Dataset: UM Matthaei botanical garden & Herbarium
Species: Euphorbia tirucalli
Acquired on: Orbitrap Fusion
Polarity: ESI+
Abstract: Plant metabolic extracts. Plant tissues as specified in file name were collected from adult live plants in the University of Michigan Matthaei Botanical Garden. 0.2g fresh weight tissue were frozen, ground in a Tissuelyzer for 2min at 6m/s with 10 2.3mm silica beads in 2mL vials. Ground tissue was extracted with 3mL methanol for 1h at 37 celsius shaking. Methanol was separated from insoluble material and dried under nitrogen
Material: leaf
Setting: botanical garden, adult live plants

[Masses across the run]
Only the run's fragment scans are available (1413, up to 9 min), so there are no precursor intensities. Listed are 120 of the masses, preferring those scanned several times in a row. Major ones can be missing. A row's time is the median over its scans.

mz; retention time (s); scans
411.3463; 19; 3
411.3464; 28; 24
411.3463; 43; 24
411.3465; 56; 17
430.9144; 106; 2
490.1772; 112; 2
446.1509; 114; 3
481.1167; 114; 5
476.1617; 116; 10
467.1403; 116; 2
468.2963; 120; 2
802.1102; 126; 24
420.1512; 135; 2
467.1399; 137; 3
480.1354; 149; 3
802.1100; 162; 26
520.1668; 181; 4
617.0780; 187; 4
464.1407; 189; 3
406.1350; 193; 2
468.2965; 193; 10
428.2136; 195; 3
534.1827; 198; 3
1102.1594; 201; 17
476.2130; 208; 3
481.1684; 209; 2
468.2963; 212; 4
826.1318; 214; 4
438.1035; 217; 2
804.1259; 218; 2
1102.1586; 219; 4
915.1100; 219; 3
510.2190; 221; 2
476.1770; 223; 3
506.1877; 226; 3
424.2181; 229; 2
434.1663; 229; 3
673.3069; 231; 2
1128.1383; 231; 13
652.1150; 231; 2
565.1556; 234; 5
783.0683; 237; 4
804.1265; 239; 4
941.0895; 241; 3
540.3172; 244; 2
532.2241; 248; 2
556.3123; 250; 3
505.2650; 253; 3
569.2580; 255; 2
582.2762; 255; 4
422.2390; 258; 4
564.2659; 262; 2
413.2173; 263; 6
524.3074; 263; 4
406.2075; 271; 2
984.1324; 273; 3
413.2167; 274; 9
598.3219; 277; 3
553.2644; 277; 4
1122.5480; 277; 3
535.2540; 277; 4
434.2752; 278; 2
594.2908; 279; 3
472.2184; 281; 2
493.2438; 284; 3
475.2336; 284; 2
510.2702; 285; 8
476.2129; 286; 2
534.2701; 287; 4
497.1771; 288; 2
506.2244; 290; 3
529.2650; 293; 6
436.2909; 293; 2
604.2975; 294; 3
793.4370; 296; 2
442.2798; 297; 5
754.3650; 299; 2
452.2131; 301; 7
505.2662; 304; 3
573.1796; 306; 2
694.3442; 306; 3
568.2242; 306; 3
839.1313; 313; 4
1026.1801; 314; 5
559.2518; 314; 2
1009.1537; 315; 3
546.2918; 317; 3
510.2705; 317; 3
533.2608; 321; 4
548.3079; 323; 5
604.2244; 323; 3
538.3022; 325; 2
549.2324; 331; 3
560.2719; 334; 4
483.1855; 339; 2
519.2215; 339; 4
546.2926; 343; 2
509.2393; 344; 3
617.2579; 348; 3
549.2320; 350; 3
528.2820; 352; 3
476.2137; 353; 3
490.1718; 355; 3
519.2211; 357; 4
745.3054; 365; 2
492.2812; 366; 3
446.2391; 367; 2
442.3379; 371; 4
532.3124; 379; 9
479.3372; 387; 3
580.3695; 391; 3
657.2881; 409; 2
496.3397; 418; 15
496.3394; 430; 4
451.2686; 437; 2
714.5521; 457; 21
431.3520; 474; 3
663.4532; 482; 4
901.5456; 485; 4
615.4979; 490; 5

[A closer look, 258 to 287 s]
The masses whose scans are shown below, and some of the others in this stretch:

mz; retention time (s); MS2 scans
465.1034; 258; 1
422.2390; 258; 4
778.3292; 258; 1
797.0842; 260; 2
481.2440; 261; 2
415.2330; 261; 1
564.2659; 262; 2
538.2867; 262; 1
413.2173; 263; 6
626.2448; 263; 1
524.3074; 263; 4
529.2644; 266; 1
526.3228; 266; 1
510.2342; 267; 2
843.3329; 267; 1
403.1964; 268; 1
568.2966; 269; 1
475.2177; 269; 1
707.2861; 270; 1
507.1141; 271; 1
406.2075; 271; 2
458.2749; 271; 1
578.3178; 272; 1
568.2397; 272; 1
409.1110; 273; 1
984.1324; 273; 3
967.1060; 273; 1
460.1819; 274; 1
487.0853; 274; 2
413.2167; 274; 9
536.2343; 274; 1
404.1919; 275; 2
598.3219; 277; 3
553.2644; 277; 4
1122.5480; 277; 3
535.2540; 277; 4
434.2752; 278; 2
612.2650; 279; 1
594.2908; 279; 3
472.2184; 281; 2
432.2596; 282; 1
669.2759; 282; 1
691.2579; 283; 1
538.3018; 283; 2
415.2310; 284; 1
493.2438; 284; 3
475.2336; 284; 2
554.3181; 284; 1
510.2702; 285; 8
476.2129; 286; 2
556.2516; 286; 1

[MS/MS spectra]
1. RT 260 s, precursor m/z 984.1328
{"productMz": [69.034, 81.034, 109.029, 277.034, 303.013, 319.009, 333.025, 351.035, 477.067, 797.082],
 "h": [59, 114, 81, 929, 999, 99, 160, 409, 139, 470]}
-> Composition C42H34NO27+; not identified further. Class: Tannins.
Candidates for C42H30O27 [M+NH4]+, with the chance of each:
- COC(=O)C(=O)CC1C(=O)OC2C3COC(=O)c4cc(O)c(O)c(O)c4-c4c(cc(O)c(O)c4O)C(=O)OC2C(OC(=O)c2cc(O)c(O)c4c2C1C(=O)O4)C(OC(=O)c1cc(O)c(O)c(O)c1)O3 (0.08)
- COC(=O)C1(O)C(=O)C2=C3C(=O)OC(C2O)C(C2OC(=O)c4cc(O)c(O)c(O)c4-c4c(cc(O)c(O)c4O)C(=O)OCC2OC(=O)c2cc(O)c(O)c(O)c2)OC(=O)c2cc(O)c(O)c(O)c2C31 (0.04)
- none of these (0.88)
Peak formulas, by exact mass:
- 69.034 C4H5O+
- 81.034 C5H5O+
- 109.029 C6H5O2+
- 277.034 C13H9O7+
- 333.025 C15H9O9+
- 351.035 C15H11O10+
- 477.067 C21H17O13+
- 797.082 C35H25O22+

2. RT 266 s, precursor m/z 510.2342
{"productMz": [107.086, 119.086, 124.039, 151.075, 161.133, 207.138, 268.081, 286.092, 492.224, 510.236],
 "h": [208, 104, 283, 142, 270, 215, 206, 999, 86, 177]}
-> Best ion formula, uncertain: C25H36NO10+.
Peak formulas, by exact mass:
- 107.086 C8H11+
- 119.086 C9H11+
- 124.039 C6H6NO2+
- 151.075 C9H11O2+
- 161.133 C12H17+
- 207.138 C13H19O2+
- 268.081 C12H14NO6+
- 286.092 C12H16NO7+
- 492.224 C25H34NO9+
- 510.236 C25H36NO10+ (precursor)

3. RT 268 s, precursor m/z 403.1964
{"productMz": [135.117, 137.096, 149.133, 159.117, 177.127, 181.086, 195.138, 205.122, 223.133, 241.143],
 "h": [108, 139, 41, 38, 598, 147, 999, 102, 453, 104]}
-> Ion C19H31O9+, likely [M+H]+ of C19H30O9; structure open. Class: Fatty Acyls.
Peak formulas, by exact mass:
- 135.117 C10H15+
- 137.096 C9H13O+
- 149.133 C11H17+
- 177.127 C12H17O+
- 181.086 C10H13O3+
- 195.138 C12H19O2+
- 205.122 C13H17O2+
- 223.133 C13H19O3+
- 241.143 C13H21O4+

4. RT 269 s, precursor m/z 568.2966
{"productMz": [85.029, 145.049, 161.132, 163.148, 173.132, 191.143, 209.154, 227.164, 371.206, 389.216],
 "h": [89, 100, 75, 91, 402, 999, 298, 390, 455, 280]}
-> Ion C25H46NO13+, likely [M+NH4]+ of C25H42O13; structure open.
Peak formulas, by exact mass:
- 85.029 C4H5O2+
- 145.049 C6H9O4+
- 161.132 C12H17+
- 163.148 C12H19+
- 173.132 C13H17+
- 191.143 C13H19O+
- 209.154 C13H21O2+
- 227.164 C13H23O3+
- 371.206 C19H31O7+
- 389.216 C19H33O8+

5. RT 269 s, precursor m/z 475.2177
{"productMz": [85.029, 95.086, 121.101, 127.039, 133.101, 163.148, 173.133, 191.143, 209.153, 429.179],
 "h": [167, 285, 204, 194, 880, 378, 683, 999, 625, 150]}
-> Ion C22H35O11+, likely [M+H]+ of C22H34O11; structure open.
Peak formulas, by exact mass:
- 85.029 C4H5O2+
- 95.086 C7H11+
- 121.101 C9H13+
- 133.101 C10H13+
- 163.148 C12H19+
- 173.133 C13H17+
- 191.143 C13H19O+
- 209.153 C13H21O2+
- 429.179 C20H29O10+

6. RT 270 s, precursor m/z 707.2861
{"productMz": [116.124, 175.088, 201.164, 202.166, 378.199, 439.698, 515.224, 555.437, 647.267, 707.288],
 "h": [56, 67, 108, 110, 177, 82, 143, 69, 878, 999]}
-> Neutral losses: C2H4O2 to 647.267.

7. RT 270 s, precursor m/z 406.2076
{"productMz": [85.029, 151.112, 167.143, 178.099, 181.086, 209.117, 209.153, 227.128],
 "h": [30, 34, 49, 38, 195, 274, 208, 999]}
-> Ion C18H32NO9+, likely [M+NH4]+ of C18H28O9; structure open. Class: Fatty Acyls.
Candidates for C18H28O9 [M+NH4]+, with the chance of each:
- COc1cc(CCCOC2OC(CO)C(O)C(O)C2O)cc(OC)c1OC (0.50)
- none of these (0.50)
Peak formulas, by exact mass:
- 167.143 C11H19O+
- 181.086 C10H13O3+
- 209.117 C12H17O3+
- 209.153 C13H21O2+
- 227.128 C12H19O4+

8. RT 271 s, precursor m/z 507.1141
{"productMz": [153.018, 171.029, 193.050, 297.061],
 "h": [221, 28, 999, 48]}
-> [M+H]+ of C23H22O13; a weak lead is Cc1cc(=O)c2c(O)cc(OC3OC(COC(=O)c4cc(O)c(O)c(O)c4)C(O)C(O)C3O)cc2o1 or something close to it. Class: Organooxygen compounds.
Candidates for C23H22O13 [M+H]+, with the chance of each:
- Cc1cc(=O)c2c(O)cc(OC3OC(COC(=O)c4cc(O)c(O)c(O)c4)C(O)C(O)C3O)cc2o1 (0.34)
- COc1cc2ccc(=O)oc2cc1OC1OC(COC(=O)c2cc(O)c(O)c(O)c2)C(O)C(O)C1O (0.05)
- none of these (0.61)
Peak formulas, by exact mass:
- 153.018 C7H5O4+
- 193.050 C10H9O4+
- 297.061 C13H13O8+

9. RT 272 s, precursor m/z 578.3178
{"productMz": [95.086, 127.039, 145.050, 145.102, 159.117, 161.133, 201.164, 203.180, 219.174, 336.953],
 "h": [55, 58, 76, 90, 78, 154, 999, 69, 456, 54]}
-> Ion C27H48NO12+, likely [M+NH4]+ of C27H44O12; structure open.
Peak formulas, by exact mass:
- 95.086 C7H11+
- 145.050 C6H9O4+
- 145.102 C11H13+
- 159.117 C12H15+
- 161.133 C12H17+
- 201.164 C15H21+
- 203.180 C15H23+
- 219.174 C15H23O+

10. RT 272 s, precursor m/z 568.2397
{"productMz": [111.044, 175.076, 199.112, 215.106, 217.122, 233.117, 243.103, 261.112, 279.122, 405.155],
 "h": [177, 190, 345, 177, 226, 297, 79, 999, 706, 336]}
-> Best ion formula, uncertain: C27H38NO12+.
Peak formulas, by exact mass:
- 111.044 C6H7O2+
- 175.076 C11H11O2+
- 199.112 C14H15O+
- 215.106 C14H15O2+
- 217.122 C14H17O2+
- 233.117 C14H17O3+
- 243.103 C15H15O3+
- 261.112 C15H17O4+
- 279.122 C15H19O5+
- 405.155 C21H25O8+

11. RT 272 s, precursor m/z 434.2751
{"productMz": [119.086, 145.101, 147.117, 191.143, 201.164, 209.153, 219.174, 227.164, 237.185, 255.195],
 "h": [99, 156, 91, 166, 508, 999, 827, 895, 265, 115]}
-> Ion C21H40NO8+, likely [M+NH4]+ of C21H36O8; structure open. Class: Prenol lipids.
Peak formulas, by exact mass:
- 119.086 C9H11+
- 145.101 C11H13+
- 147.117 C11H15+
- 191.143 C13H19O+
- 201.164 C15H21+
- 209.153 C13H21O2+
- 219.174 C15H23O+
- 227.164 C13H23O3+
- 237.185 C15H25O2+
- 255.195 C15H27O3+

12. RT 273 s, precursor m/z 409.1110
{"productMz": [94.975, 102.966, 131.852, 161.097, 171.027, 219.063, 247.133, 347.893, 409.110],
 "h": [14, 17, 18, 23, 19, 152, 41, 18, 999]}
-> Best ion formula, uncertain: C17H22NaO10+.
Peak formulas, by exact mass:
- 94.975 C2NaO3+
- 161.097 C11H13O+
- 171.027 C5H8NaO5+
- 219.063 C10H12NaO4+
- 247.133 C15H19O3+
- 409.110 C17H22NaO10+ (precursor)

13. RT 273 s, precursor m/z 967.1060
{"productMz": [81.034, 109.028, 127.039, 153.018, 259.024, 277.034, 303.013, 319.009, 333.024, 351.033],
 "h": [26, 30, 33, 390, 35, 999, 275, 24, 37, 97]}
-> Composition C42H31O27+; not identified further.
Peak formulas, by exact mass:
- 153.018 C7H5O4+
- 277.034 C13H9O7+

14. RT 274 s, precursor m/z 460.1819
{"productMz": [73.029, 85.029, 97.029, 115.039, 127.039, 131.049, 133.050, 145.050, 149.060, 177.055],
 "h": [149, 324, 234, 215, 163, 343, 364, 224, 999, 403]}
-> Ion C20H30NO11+, likely [M+NH4]+ of C20H26O11; structure open.
Candidates for C20H26O11 [M+NH4]+, with the chance of each:
- O=C(C=Cc1ccccc1)OC1OC(COC2OCC(O)C(O)C2O)C(O)C(O)C1O (0.49)
- 1-O-E-Cinnamoyl-(6-arabinosylglucose), O=C(C=Cc1ccccc1)OC1OC(COC2OC(CO)C(O)C2O)C(O)C(O)C1O (0.05)
- none of these (0.46)
Peak formulas, by exact mass:
- 73.029 C3H5O2+
- 85.029 C4H5O2+
- 97.029 C5H5O2+
- 115.039 C5H7O3+
- 131.049 C9H7O+
- 133.050 C5H9O4+
- 145.050 C6H9O4+
- 149.060 C9H9O2+
- 177.055 C10H9O3+

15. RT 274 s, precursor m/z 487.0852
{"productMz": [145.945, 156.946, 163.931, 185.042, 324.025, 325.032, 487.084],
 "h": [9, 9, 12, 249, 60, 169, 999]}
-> [M+Na]+ of C21H20O12; a weak lead is Hyperoside, O=c1c(OC2OC(CO)C(O)C(O)C2O)c(-c2ccc(O)c(O)c2)oc2cc(O)cc(O)c12 or something close to it. Class: Flavonoids.
Peak formulas, by exact mass:
- 185.042 C6H10NaO5+
- 324.025 C15H9NaO7+•
- 325.032 C15H10NaO7+
- 487.084 C21H20NaO12+ (precursor)

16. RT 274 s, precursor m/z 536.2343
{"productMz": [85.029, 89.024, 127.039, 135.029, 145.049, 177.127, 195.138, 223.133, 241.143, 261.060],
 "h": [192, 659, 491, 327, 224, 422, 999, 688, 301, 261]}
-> Best ion formula, uncertain: C23H38NO13+.
Peak formulas, by exact mass:
- 85.029 C4H5O2+
- 89.024 C3H5O3+
- 135.029 C4H7O5+
- 145.049 C6H9O4+
- 177.127 C12H17O+
- 195.138 C12H19O2+
- 223.133 C13H19O3+
- 241.143 C13H21O4+
- 261.060 C10H13O8+

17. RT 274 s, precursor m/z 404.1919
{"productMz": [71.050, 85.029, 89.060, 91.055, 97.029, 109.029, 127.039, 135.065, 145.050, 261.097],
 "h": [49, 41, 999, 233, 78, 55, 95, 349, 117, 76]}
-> Ion C18H30NO9+, likely [M+NH4]+ of C18H26O9; structure open.
Peak formulas, by exact mass:
- 71.050 C4H7O+
- 85.029 C4H5O2+
- 89.060 C4H9O2+
- 91.055 C7H7+
- 97.029 C5H5O2+
- 109.029 C6H5O2+
- 135.065 C5H11O4+
- 145.050 C6H9O4+
- 261.097 C11H17O7+

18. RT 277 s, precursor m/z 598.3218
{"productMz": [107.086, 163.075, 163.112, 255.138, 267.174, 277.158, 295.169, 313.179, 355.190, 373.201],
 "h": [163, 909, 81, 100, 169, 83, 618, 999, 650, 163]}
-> Ion C30H48NO11+, likely [M+NH4]+ of C30H44O11; structure open.
Peak formulas, by exact mass:
- 107.086 C8H11+
- 163.075 C10H11O2+
- 163.112 C11H15O+
- 255.138 C17H19O2+
- 267.174 C19H23O+
- 277.158 C20H21O+
- 295.169 C20H23O2+
- 313.179 C20H25O3+
- 373.201 C22H29O5+

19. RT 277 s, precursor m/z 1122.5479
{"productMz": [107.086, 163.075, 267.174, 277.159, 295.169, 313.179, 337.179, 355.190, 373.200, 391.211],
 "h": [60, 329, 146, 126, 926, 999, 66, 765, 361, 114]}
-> Ion C56H84NO22+, likely [2M+NH4]+ of C28H40O11; structure open. Class: Prenol lipids. This ion alone may not settle the call.
Peak formulas, by exact mass:
- 107.086 C8H11+
- 163.075 C10H11O2+
- 267.174 C19H23O+
- 277.159 C20H21O+
- 295.169 C20H23O2+
- 313.179 C20H25O3+
- 337.179 C22H25O3+
- 355.190 C22H27O4+
- 373.200 C22H29O5+
- 391.211 C22H31O6+

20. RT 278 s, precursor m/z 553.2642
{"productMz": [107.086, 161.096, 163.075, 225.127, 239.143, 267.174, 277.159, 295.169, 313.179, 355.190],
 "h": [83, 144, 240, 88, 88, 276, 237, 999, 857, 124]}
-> Appears at about the same time as scan 19, and together they fit one molecule, C28H40O11, as [2M+NH4]+ there and [M+H]+ here. The ion is then C28H41O11+.
Candidates for C28H40O11 [M+H]+, with the chance of each:
- C=C1C(O)CC(OC(C)=O)C2(C)C(OC(C)=O)C(OC(C)=O)C3=C(C)C(O)CC3(C(C)(C)O)C(OC(C)=O)C12 (0.15)
- none of these (0.85)
Peak formulas, by exact mass:
- 107.086 C8H11+
- 161.096 C11H13O+
- 163.075 C10H11O2+
- 225.127 C16H17O+
- 239.143 C17H19O+
- 267.174 C19H23O+
- 277.159 C20H21O+
- 295.169 C20H23O2+
- 313.179 C20H25O3+
- 355.190 C22H27O4+

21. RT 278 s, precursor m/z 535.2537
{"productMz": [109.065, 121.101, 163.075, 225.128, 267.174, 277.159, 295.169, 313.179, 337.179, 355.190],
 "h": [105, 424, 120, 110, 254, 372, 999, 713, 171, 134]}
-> Appears at about the same time as scan 19, and together they fit one molecule, C28H40O11, as [2M+NH4]+ there and [M+H-H2O]+ here. That would make the ion C28H39O10+.
Peak formulas, by exact mass:
- 109.065 C7H9O+
- 121.101 C9H13+
- 163.075 C10H11O2+
- 225.128 C16H17O+
- 267.174 C19H23O+
- 277.159 C20H21O+
- 295.169 C20H23O2+
- 313.179 C20H25O3+
- 337.179 C22H25O3+
- 355.190 C22H27O4+

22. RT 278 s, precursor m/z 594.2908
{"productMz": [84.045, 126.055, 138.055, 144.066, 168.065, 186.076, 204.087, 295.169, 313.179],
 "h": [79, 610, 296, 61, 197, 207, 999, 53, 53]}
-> Composition C30H44NO11+; not identified further.
Peak formulas, by exact mass:
- 84.045 C4H6NO+
- 126.055 C6H8NO2+
- 138.055 C7H8NO2+
- 144.066 C6H10NO3+
- 168.065 C8H10NO3+
- 186.076 C8H12NO4+
- 204.087 C8H14NO5+
- 295.169 C20H23O2+
- 313.179 C20H25O3+

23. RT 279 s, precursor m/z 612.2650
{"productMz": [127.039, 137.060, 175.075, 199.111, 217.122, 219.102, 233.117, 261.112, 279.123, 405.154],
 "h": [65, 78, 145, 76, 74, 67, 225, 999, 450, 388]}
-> Ion C29H42NO13+, likely [M+NH4]+ of C29H38O13; structure open.
Peak formulas, by exact mass:
- 137.060 C8H9O2+
- 175.075 C11H11O2+
- 199.111 C14H15O+
- 217.122 C14H17O2+
- 219.102 C13H15O3+
- 233.117 C14H17O3+
- 261.112 C15H17O4+
- 279.123 C15H19O5+
- 405.154 C21H25O8+

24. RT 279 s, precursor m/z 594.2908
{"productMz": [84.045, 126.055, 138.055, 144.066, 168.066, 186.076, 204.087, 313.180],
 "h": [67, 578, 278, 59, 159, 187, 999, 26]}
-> Composition C30H44NO11+; not identified further.
Peak formulas, by exact mass:
- 84.045 C4H6NO+
- 126.055 C6H8NO2+
- 138.055 C7H8NO2+
- 144.066 C6H10NO3+
- 168.066 C8H10NO3+
- 186.076 C8H12NO4+
- 204.087 C8H14NO5+

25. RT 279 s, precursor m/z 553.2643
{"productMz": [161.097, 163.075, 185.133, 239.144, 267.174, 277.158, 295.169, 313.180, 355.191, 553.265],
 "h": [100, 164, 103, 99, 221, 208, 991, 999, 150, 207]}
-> Elutes with scan 19, and the two masses fit one molecule, C28H40O11, as [2M+NH4]+ there and [M+H]+ here. That would make the ion C28H41O11+.
Candidates for C28H40O11 [M+H]+, with the chance of each:
- C=C1C(O)CC(OC(C)=O)C2(C)C(OC(C)=O)C(OC(C)=O)C3=C(C)C(O)CC3(C(C)(C)O)C(OC(C)=O)C12 (0.15)
- none of these (0.85)
Peak formulas, by exact mass:
- 161.097 C11H13O+
- 163.075 C10H11O2+
- 185.133 C14H17+
- 239.144 C17H19O+
- 267.174 C19H23O+
- 277.158 C20H21O+
- 295.169 C20H23O2+
- 313.180 C20H25O3+
- 355.191 C22H27O4+
- 553.265 C28H41O11+ (precursor)

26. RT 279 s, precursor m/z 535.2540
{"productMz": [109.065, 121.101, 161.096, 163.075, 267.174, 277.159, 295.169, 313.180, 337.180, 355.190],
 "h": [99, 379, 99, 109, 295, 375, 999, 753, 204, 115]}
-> Comes out with scan 19, and together they fit one molecule, C28H40O11, as [2M+NH4]+ there and [M+H-H2O]+ here. The ion is then C28H39O10+.
Peak formulas, by exact mass:
- 109.065 C7H9O+
- 121.101 C9H13+
- 161.096 C11H13O+
- 163.075 C10H11O2+
- 267.174 C19H23O+
- 277.159 C20H21O+
- 295.169 C20H23O2+
- 313.180 C20H25O3+
- 337.180 C22H25O3+

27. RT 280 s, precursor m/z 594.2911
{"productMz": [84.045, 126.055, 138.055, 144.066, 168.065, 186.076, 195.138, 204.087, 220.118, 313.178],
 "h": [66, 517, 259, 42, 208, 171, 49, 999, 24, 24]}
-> Composition C30H44NO11+; not identified further.
Peak formulas, by exact mass:
- 84.045 C4H6NO+
- 126.055 C6H8NO2+
- 138.055 C7H8NO2+
- 144.066 C6H10NO3+
- 168.065 C8H10NO3+
- 186.076 C8H12NO4+
- 195.138 C12H19O2+
- 204.087 C8H14NO5+

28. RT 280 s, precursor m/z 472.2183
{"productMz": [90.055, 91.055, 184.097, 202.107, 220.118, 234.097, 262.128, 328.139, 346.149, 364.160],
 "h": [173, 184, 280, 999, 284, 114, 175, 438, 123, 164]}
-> Composition C22H34NO10+; not identified further.
Peak formulas, by exact mass:
- 90.055 C3H8NO2+
- 91.055 C7H7+
- 184.097 C9H14NO3+
- 202.107 C9H16NO4+
- 220.118 C9H18NO5+
- 234.097 C9H16NO6+
- 262.128 C11H20NO6+
- 328.139 C15H22NO7+
- 346.149 C15H24NO8+
- 364.160 C15H26NO9+

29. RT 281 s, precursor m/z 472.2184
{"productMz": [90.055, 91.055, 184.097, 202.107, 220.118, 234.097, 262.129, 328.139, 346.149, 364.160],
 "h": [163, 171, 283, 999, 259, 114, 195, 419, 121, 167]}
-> Composition C22H34NO10+; not identified further.
Peak formulas, by exact mass:
- 90.055 C3H8NO2+
- 91.055 C7H7+
- 184.097 C9H14NO3+
- 202.107 C9H16NO4+
- 220.118 C9H18NO5+
- 234.097 C9H16NO6+
- 262.129 C11H20NO6+
- 328.139 C15H22NO7+
- 346.149 C15H24NO8+
- 364.160 C15H26NO9+

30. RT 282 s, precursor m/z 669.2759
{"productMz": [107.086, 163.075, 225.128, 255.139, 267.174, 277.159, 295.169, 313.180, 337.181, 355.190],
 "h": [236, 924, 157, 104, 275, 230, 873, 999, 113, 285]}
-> Best ion formula, uncertain: C32H45O15+.
Peak formulas, by exact mass:
- 107.086 C8H11+
- 163.075 C10H11O2+
- 225.128 C16H17O+
- 255.139 C17H19O2+
- 267.174 C19H23O+
- 277.159 C20H21O+
- 295.169 C20H23O2+
- 313.180 C20H25O3+
- 337.181 C22H25O3+
- 355.190 C22H27O4+

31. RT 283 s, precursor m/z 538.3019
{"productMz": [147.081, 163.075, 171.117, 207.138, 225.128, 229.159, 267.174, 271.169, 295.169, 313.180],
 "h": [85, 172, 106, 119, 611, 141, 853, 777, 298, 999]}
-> Ion C28H44NO9+, likely [M+NH4]+ of C28H40O9; structure open.
Peak formulas, by exact mass:
- 147.081 C10H11O+
- 163.075 C10H11O2+
- 171.117 C13H15+
- 207.138 C13H19O2+
- 225.128 C16H17O+
- 229.159 C16H21O+
- 267.174 C19H23O+
- 271.169 C18H23O2+
- 295.169 C20H23O2+
- 313.180 C20H25O3+

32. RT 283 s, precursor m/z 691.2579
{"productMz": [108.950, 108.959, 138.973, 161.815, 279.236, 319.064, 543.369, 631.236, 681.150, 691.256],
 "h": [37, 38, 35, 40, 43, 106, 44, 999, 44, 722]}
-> Composition C32H44NaO15+; not identified further.
Peak formulas, by exact mass:
- 319.064 C10H16NaO10+
- 631.236 C30H40NaO13+
- 691.256 C32H44NaO15+ (precursor)

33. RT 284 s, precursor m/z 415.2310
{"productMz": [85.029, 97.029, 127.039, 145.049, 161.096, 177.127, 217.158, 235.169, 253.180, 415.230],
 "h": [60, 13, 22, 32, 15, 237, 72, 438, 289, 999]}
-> Tentative formulas, best first: C21H35O8+ 0.18. Neutral losses: C6H10O5 to 253.180, C6H12O6 to 235.169. Low-mass fragments fit 85.029 C4H5O2+.

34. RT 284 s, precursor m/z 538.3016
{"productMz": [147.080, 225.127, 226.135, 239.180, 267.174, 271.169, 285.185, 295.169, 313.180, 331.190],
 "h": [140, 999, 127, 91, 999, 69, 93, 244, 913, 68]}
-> Ion C28H44NO9+, likely [M+NH4]+ of C28H40O9; structure open.
Peak formulas, by exact mass:
- 147.080 C10H11O+
- 225.127 C16H17O+
- 226.135 C16H18O+•
- 239.180 C18H23+
- 267.174 C19H23O+
- 271.169 C18H23O2+
- 285.185 C19H25O2+
- 295.169 C20H23O2+
- 313.180 C20H25O3+
- 331.190 C20H27O4+

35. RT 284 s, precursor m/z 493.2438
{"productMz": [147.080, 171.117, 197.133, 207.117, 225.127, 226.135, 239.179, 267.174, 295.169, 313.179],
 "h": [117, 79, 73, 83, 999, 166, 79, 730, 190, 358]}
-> Best ion formula, uncertain: C26H37O9+.
Peak formulas, by exact mass:
- 147.080 C10H11O+
- 171.117 C13H15+
- 197.133 C15H17+
- 207.117 C16H15+
- 225.127 C16H17O+
- 226.135 C16H18O+•
- 239.179 C18H23+
- 267.174 C19H23O+
- 295.169 C20H23O2+
- 313.179 C20H25O3+

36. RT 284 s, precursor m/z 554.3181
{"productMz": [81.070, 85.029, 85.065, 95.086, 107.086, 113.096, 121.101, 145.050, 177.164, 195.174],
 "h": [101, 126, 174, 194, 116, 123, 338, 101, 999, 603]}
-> Ion C25H48NO12+, likely [M+NH4]+ of C25H44O12; structure open.
Peak formulas, by exact mass:
- 81.070 C6H9+
- 85.029 C4H5O2+
- 85.065 C5H9O+
- 95.086 C7H11+
- 107.086 C8H11+
- 113.096 C7H13O+
- 121.101 C9H13+
- 145.050 C6H9O4+
- 177.164 C13H21+
- 195.174 C13H23O+

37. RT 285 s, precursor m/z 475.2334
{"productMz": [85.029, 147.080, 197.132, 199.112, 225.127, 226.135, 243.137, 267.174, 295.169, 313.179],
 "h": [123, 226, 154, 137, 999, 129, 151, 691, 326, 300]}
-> Best ion formula, uncertain: C26H35O8+.
Peak formulas, by exact mass:
- 85.029 C4H5O2+
- 147.080 C10H11O+
- 197.132 C15H17+
- 199.112 C14H15O+
- 225.127 C16H17O+
- 226.135 C16H18O+•
- 267.174 C19H23O+
- 295.169 C20H23O2+

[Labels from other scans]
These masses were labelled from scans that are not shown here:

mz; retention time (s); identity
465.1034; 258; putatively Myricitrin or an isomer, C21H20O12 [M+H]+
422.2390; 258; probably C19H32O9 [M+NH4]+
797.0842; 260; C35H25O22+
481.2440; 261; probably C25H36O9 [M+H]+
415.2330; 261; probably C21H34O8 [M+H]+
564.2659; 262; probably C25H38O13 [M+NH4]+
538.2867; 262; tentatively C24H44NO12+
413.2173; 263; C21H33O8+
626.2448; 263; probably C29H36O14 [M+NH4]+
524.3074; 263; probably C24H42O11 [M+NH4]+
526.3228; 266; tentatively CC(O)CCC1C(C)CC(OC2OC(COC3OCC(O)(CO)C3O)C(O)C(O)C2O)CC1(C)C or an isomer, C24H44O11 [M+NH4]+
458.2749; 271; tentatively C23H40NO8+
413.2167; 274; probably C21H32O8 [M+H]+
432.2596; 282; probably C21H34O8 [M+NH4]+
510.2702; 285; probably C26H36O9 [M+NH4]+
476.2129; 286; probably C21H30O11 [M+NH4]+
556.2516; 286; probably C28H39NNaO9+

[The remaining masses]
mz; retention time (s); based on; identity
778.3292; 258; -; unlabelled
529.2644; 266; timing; probably [M+Na]+ of the molecule that gives 524.3074 (C24H42O11)
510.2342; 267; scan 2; tentatively C25H36NO10+
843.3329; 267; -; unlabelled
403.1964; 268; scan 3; probably C19H30O9 [M+H]+
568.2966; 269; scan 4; probably C25H42O13 [M+NH4]+
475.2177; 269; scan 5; probably C22H34O11 [M+H]+
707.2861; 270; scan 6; unlabelled
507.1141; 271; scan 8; tentatively Cc1cc(=O)c2c(O)cc(OC3OC(COC(=O)c4cc(O)c(O)c(O)c4)C(O)C(O)C3O)cc2o1 or an isomer, C23H22O13 [M+H]+
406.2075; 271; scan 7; probably C18H28O9 [M+NH4]+
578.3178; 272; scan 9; probably C27H44O12 [M+NH4]+
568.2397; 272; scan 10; tentatively C27H38NO12+
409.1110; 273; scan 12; tentatively C17H22NaO10+
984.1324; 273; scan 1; C42H34NO27+
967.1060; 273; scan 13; C42H31O27+
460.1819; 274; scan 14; probably C20H26O11 [M+NH4]+
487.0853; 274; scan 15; tentatively Hyperoside or an isomer, C21H20O12 [M+Na]+
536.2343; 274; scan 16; tentatively C23H38NO13+
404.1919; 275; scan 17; probably C18H26O9 [M+NH4]+
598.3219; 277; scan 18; probably C30H44O11 [M+NH4]+
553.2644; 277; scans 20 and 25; probably C28H40O11 [M+H]+
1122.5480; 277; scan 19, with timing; probably [2M+NH4]+ of the molecule that gives 553.2644 (C28H40O11)
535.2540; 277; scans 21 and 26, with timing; probably [M+H-H2O]+ of the molecule that gives 553.2644 (C28H40O11)
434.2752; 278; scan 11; probably C21H36O8 [M+NH4]+
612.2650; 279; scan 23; probably C29H38O13 [M+NH4]+
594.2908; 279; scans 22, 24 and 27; C30H44NO11+
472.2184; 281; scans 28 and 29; C22H34NO10+
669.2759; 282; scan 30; tentatively C32H45O15+
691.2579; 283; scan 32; C32H44NaO15+
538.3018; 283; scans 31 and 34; probably C28H40O9 [M+NH4]+
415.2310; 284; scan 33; unlabelled
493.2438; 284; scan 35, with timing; probably [M+H]+ of the molecule that gives 510.2702 (C26H36O9)
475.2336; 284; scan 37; tentatively C26H35O8+
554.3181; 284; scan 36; probably C25H44O12 [M+NH4]+

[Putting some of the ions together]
- At 263 s, 2 masses probably come from one molecule, C24H42O11: 524.3074 [M+NH4]+ and 529.2644 [M+Na]+.
- At 277 s, 3 masses probably come from one molecule, C28H40O11: 553.2644 [M+H]+, 535.2540 [M+H-H2O]+ and 1122.5480 [2M+NH4]+.
- At 285 s, 2 masses probably come from one molecule, C26H36O9: 510.2702 [M+NH4]+ and 493.2438 [M+H]+.